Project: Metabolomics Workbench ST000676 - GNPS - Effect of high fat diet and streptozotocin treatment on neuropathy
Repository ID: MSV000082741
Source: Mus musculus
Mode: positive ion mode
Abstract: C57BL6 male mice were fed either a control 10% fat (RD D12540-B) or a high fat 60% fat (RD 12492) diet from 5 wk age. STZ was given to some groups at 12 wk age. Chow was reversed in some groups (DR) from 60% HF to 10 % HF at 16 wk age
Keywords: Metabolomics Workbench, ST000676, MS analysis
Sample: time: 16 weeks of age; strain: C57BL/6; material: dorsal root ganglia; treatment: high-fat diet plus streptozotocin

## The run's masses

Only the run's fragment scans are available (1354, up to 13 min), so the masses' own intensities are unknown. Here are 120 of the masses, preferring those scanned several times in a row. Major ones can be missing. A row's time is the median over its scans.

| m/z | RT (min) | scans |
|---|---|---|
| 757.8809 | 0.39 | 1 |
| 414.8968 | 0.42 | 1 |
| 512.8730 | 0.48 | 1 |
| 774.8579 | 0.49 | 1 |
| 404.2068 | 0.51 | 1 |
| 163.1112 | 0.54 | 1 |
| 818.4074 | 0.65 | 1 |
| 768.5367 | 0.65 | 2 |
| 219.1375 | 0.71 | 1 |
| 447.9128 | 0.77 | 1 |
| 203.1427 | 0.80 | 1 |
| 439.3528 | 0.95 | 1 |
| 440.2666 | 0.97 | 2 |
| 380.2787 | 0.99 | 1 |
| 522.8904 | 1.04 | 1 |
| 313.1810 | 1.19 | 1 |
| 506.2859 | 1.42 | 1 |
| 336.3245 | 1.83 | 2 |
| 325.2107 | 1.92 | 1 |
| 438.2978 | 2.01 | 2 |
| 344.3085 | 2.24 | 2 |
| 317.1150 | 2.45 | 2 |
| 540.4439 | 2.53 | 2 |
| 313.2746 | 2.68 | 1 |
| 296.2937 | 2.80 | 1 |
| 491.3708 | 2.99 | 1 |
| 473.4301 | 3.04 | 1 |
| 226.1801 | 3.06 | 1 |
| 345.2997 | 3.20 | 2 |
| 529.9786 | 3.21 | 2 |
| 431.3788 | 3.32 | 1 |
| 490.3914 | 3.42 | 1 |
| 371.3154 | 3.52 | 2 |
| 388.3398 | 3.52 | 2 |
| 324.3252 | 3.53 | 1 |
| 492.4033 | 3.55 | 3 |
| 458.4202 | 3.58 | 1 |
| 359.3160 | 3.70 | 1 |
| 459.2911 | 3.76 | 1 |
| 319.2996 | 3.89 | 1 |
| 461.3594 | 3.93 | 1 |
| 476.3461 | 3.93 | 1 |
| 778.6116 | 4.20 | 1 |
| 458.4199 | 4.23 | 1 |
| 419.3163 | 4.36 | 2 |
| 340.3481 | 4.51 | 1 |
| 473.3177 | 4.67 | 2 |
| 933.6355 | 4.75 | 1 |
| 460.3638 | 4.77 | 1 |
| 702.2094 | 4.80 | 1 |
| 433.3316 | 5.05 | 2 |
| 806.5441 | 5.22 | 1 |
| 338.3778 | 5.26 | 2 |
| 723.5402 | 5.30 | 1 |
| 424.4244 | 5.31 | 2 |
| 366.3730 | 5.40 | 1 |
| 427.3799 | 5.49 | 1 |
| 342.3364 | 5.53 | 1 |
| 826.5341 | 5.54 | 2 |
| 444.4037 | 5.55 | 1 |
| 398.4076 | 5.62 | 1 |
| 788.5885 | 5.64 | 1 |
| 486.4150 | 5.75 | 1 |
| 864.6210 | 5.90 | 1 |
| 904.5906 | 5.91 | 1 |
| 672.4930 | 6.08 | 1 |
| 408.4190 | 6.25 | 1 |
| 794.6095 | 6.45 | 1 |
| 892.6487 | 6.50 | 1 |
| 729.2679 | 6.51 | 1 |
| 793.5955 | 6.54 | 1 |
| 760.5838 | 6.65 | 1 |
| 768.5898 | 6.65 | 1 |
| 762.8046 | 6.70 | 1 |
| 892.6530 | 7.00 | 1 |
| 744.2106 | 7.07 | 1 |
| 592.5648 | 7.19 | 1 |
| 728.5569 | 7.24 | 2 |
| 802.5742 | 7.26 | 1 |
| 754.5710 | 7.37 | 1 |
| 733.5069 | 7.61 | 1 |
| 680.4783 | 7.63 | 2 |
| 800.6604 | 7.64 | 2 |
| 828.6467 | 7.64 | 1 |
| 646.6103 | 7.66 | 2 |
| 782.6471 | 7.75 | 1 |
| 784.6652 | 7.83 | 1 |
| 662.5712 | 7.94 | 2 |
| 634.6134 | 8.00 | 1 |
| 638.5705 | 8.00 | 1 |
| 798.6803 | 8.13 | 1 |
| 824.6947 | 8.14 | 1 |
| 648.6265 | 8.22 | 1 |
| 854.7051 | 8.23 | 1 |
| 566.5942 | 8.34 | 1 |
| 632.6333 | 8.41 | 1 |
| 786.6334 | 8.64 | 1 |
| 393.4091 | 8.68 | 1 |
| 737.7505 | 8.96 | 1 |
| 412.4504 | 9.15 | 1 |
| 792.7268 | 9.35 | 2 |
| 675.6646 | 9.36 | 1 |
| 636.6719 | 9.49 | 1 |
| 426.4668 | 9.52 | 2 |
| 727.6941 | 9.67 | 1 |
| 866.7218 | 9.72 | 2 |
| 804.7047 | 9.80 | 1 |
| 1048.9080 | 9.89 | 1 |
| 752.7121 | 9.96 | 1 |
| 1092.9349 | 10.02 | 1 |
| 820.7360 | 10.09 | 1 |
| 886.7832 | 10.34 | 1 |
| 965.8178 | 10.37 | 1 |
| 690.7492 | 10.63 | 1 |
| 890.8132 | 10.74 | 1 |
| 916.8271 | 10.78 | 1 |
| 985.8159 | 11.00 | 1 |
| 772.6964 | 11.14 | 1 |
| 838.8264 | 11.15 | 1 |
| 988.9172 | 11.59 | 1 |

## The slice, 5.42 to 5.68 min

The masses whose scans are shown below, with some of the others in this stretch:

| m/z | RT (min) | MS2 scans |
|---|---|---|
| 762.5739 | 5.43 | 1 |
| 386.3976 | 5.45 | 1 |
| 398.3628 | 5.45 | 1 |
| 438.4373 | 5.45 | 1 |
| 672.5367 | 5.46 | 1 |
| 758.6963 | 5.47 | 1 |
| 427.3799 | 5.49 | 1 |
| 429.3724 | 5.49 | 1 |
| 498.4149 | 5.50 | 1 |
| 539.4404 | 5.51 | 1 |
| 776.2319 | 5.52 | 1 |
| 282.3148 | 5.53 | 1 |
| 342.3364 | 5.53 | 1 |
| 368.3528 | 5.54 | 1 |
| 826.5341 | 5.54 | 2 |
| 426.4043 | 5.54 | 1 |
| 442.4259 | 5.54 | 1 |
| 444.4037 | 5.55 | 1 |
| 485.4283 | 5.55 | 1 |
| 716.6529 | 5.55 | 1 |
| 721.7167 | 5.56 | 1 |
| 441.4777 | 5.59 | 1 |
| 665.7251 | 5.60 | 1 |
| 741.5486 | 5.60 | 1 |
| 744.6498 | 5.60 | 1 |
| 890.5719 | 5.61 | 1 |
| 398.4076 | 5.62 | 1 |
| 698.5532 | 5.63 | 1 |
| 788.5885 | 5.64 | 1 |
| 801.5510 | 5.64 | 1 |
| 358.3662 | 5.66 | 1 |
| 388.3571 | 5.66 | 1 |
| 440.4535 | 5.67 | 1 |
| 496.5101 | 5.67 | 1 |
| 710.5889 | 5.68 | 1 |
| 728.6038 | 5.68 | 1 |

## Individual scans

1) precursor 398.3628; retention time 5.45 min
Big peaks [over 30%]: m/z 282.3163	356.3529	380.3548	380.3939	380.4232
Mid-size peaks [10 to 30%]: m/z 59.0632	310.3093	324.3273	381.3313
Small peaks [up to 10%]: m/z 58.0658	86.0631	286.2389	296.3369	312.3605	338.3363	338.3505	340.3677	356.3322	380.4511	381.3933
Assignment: Ion formula C24H48NO3+; adduct and structure open.
Annotated peaks:
  380.3548: C24H46NO2+ loss of H2O
  356.3529: C22H46NO2+ loss of C2H2O
  324.3273: C21H42NO+ loss of C3H6O2
  310.3093: C20H40NO+ loss of C4H8O2
  286.2389: C16H32NO3+ loss of C8H16
  282.3163: C19H40N+ loss of C5H8O3
  58.0658: C3H8N+

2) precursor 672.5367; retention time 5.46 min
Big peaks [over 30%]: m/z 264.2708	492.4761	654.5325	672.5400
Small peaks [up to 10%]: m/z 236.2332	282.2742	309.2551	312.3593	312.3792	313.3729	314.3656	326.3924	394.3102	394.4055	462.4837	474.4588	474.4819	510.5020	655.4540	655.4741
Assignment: Level 3: HexCer 18:1;O2/14:0 | C38H73NO8 | [M+H]+.
Annotated peaks:
  672.5400: C38H74NO8+ precursor
  654.5325: C38H72NO7+ loss of H2O
  492.4761: C32H62NO2+ loss of C6H12O6
  264.2708: C18H34N+

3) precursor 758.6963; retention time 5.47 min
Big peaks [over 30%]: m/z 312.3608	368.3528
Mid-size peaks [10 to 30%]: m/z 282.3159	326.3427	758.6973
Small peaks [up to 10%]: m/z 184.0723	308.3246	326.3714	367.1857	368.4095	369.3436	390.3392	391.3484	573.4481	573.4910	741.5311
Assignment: Formula candidates: C49H92NO4+ 0.16. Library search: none.

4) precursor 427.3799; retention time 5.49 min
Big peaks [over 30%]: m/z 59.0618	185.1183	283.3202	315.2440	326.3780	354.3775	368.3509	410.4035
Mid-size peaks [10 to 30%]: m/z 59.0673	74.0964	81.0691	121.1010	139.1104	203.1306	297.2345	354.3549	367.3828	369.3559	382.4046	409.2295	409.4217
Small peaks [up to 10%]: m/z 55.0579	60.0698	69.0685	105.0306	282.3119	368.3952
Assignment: Ion formula C26H51O4+; adduct and structure open. This scan alone may not settle the call.

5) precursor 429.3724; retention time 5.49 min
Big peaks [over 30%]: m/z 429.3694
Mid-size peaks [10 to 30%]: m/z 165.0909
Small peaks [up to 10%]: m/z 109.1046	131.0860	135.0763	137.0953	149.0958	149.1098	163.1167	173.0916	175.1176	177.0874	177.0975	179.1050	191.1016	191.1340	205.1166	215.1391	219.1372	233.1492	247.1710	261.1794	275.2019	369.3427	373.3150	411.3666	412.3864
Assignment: Formula candidates: C29H49O2+ 0.55. Under C29H49O2+: fragments: 275.2019 C18H27O2+, 247.1710 C16H23O2+, 219.1372 C14H19O2+, 165.0909 C10H13O2+, 149.0958 C10H13O+, 137.0953 C9H13O+. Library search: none.

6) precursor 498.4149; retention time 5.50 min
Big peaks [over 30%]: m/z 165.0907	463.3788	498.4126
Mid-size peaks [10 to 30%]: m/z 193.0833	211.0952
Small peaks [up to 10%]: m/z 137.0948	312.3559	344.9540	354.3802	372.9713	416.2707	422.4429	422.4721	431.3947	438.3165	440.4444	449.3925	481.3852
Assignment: Losses from the precursor: H2O + NH3 to 463.3788. Formula: undetermined. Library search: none.

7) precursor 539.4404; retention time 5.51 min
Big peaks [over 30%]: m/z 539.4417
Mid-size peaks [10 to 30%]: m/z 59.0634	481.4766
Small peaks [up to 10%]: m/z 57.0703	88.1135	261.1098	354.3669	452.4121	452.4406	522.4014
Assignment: Ion formula probably C31H59N2O5+. This ion alone may not settle the call.

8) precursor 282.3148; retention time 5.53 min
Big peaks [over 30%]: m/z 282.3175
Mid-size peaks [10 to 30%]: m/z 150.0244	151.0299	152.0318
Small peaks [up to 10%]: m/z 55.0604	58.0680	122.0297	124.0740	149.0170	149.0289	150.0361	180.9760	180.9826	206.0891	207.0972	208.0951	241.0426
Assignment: Ion formula C19H40N+; adduct and structure open. May be an in-source fragment.

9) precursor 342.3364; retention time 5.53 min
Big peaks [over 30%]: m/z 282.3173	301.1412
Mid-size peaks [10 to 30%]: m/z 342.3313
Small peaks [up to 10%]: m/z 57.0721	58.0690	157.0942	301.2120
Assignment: Ion formula probably C21H44NO2+.

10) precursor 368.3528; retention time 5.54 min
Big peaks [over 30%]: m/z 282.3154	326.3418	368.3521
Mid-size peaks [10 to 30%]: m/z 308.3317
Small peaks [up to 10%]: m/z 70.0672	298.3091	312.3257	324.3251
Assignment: Ion formula C23H46NO2+; adduct and structure open.
Annotated peaks:
  368.3521: C23H46NO2+ precursor
  326.3418: C21H44NO+ loss of C2H2O
  308.3317: C21H42N+ loss of C2H4O2
  282.3154: C19H40N+ loss of C4H6O2

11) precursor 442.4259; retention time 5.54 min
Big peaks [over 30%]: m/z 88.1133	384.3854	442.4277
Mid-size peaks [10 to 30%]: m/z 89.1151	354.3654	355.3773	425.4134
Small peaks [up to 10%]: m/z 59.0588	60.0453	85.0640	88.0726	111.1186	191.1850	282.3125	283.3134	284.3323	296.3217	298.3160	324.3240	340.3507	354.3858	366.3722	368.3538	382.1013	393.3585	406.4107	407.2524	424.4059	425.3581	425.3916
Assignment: Ion formula probably C27H56NO3+. This scan alone may not settle the call.
Annotated peaks:
  442.4277: C27H56NO3+ precursor
  384.3854: C24H50NO2+ loss of C3H6O
  368.3538: C23H46NO2+ loss of C4H10O
  366.3722: C24H48NO+ loss of C3H8O2
  284.3323: C19H42N+ loss of C8H14O3
  88.1133: C5H14N+

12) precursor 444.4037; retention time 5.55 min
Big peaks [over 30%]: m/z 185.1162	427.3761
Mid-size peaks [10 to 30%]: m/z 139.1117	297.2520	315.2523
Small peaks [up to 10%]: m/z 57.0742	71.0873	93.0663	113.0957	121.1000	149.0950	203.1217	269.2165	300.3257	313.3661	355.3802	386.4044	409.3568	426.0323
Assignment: Ion formula C26H54NO4+; adduct and structure open.
Annotated peaks:
  427.3761: C26H51O4+ loss of NH3
  315.2523: C18H35O4+ loss of C8H19N
  300.3257: C19H42NO+ loss of C7H12O3
  185.1162: C10H17O3+
  139.1117: C9H15O+

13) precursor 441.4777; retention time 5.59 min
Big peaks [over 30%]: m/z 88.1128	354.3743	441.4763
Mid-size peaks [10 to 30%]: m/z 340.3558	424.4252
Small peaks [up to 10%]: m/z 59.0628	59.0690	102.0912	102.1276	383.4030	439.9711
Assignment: Formula candidates: C28H61N2O+ 0.51. Top candidate: [M+H]+ of C28H60N2O. Under C28H61N2O+: assigned ions: 354.3743 C23H48NO+, 340.3558 C22H46NO+, 102.1276 C6H16N+, 88.1128 C5H14N+. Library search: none.

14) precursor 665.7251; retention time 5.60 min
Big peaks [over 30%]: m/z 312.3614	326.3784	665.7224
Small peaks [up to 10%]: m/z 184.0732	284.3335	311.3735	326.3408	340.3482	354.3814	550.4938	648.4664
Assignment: Formula candidates: C44H93N2O+ 0.31. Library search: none.

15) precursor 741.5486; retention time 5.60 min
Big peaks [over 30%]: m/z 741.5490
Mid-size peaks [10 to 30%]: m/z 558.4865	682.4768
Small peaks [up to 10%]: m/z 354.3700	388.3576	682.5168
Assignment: Ion C39H79N2NaO7P+, likely [M+Na]+ of C39H79N2O7P; structure open.
Annotated peaks:
  741.5490: C39H79N2NaO7P+ precursor
  682.4768: C36H70NNaO7P+ loss of C3H9N

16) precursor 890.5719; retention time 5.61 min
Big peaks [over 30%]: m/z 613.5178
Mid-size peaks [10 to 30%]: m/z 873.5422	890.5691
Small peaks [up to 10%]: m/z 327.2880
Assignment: Ion C46H85NO13P+, likely [M+NH4]+ of C46H81O13P; structure open.
Annotated peaks:
  890.5691: C46H85NO13P+ precursor
  613.5178: C40H69O4+
  327.2880: C20H39O3+

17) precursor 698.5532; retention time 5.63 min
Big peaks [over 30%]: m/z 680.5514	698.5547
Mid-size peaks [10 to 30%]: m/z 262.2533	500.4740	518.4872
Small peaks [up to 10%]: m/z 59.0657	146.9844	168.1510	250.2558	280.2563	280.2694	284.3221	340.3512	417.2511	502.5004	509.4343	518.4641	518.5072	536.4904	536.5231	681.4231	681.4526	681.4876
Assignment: Tentatively the lipid HexCer 34:2;O2 (C40H75NO8, [M+H]+).
Annotated peaks:
  698.5547: C40H76NO8+ precursor
  680.5514: C40H74NO7+ loss of H2O
  518.4872: C38H62+•
  262.2533: C18H32N+

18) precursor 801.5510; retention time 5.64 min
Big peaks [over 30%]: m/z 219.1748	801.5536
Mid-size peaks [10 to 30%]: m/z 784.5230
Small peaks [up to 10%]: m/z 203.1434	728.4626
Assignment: [M+NH4]+ of C48H69N3O6; best candidate, uncertain: Irganox 3114, CC(C)(C)c1cc(Cn2c(=O)n(Cc3cc(C(C)(C)C)c(O)c(C(C)(C)C)c3)c(=O)n(Cc3cc(C(C)(C)C)c(O)c(C(C)(C)C)c3)c2=O)cc(C(C)(C)C)c1O. Likely class: Benzene and substituted derivatives.
Annotated peaks:
  801.5536: C48H73N4O6+ precursor
  784.5230: C48H70N3O6+ loss of NH3
  219.1748: C15H23O+
Ranked candidates for C48H69N3O6 [M+NH4]+:
  65% Irganox 3114, CC(C)(C)c1cc(Cn2c(=O)n(Cc3cc(C(C)(C)C)c(O)c(C(C)(C)C)c3)c(=O)n(Cc3cc(C(C)(C)C)c(O)c(C(C)(C)C)c3)c2=O)cc(C(C)(C)C)c1O
  35% something else

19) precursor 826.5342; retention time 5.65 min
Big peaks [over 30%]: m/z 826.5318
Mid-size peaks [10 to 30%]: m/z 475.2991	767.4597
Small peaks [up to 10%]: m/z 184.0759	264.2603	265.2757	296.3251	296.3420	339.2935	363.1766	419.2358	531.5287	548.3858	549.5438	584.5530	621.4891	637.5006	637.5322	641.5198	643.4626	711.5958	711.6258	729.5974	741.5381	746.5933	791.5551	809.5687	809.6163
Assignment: Ion C46H78NNaO8P+, likely [M+Na]+ of C46H78NO8P; structure open.
Annotated peaks:
  826.5318: C46H78NNaO8P+ precursor
  767.4597: C43H69NaO8P+ loss of C3H9N
  549.5438: C40H69+
  475.2991: C28H44O4P+
  184.0759: C12H10NO+

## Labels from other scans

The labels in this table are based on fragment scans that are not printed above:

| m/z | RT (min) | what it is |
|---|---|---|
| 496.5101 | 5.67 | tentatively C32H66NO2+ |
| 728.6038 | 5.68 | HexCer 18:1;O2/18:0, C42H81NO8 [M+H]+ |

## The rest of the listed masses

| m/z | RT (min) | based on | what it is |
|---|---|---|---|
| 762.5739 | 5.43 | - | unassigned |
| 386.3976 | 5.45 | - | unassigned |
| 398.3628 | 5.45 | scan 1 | C24H48NO3+ |
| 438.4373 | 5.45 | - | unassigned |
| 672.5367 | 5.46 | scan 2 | HexCer 18:1;O2/14:0, C38H73NO8 [M+H]+ |
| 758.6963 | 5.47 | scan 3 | unassigned |
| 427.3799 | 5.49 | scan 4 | probably C26H51O4+ |
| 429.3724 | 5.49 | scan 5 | unassigned |
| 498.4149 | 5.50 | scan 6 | unassigned |
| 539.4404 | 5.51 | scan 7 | tentatively C31H59N2O5+ |
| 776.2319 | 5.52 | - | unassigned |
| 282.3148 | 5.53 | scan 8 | probably C19H40N+ |
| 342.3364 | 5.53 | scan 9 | tentatively C21H44NO2+ |
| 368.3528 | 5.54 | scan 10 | C23H46NO2+ |
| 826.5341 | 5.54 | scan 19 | probably C46H78NO8P [M+Na]+ |
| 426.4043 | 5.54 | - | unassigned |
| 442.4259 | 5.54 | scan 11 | tentatively C27H56NO3+ |
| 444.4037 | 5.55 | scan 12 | C26H54NO4+ |
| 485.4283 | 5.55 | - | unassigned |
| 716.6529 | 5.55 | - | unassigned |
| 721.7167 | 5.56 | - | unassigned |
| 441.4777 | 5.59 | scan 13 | unassigned |
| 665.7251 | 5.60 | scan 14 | unassigned |
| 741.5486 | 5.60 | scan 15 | probably C39H79N2O7P [M+Na]+ |
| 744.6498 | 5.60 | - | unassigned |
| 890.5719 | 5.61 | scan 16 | probably C46H81O13P [M+NH4]+ |
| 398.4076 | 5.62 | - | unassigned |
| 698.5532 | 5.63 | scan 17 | tentatively HexCer 34:2;O2, C40H75NO8 [M+H]+ |
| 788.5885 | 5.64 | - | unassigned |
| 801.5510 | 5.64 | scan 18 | tentatively Irganox 3114, C48H69N3O6 [M+NH4]+, usually a lab contaminant |
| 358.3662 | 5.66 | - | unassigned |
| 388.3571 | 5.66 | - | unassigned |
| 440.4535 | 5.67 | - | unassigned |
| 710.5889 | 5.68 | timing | probably [M+H-H2O]+ of the molecule that gives 728.6038 (HexCer 18:1;O2/18:0) |

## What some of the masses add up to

- At 5.68 min, 2 masses probably come from one molecule, HexCer 18:1;O2/18:0 (C42H81NO8): 728.6038 [M+H]+ and 710.5889 [M+H-H2O]+.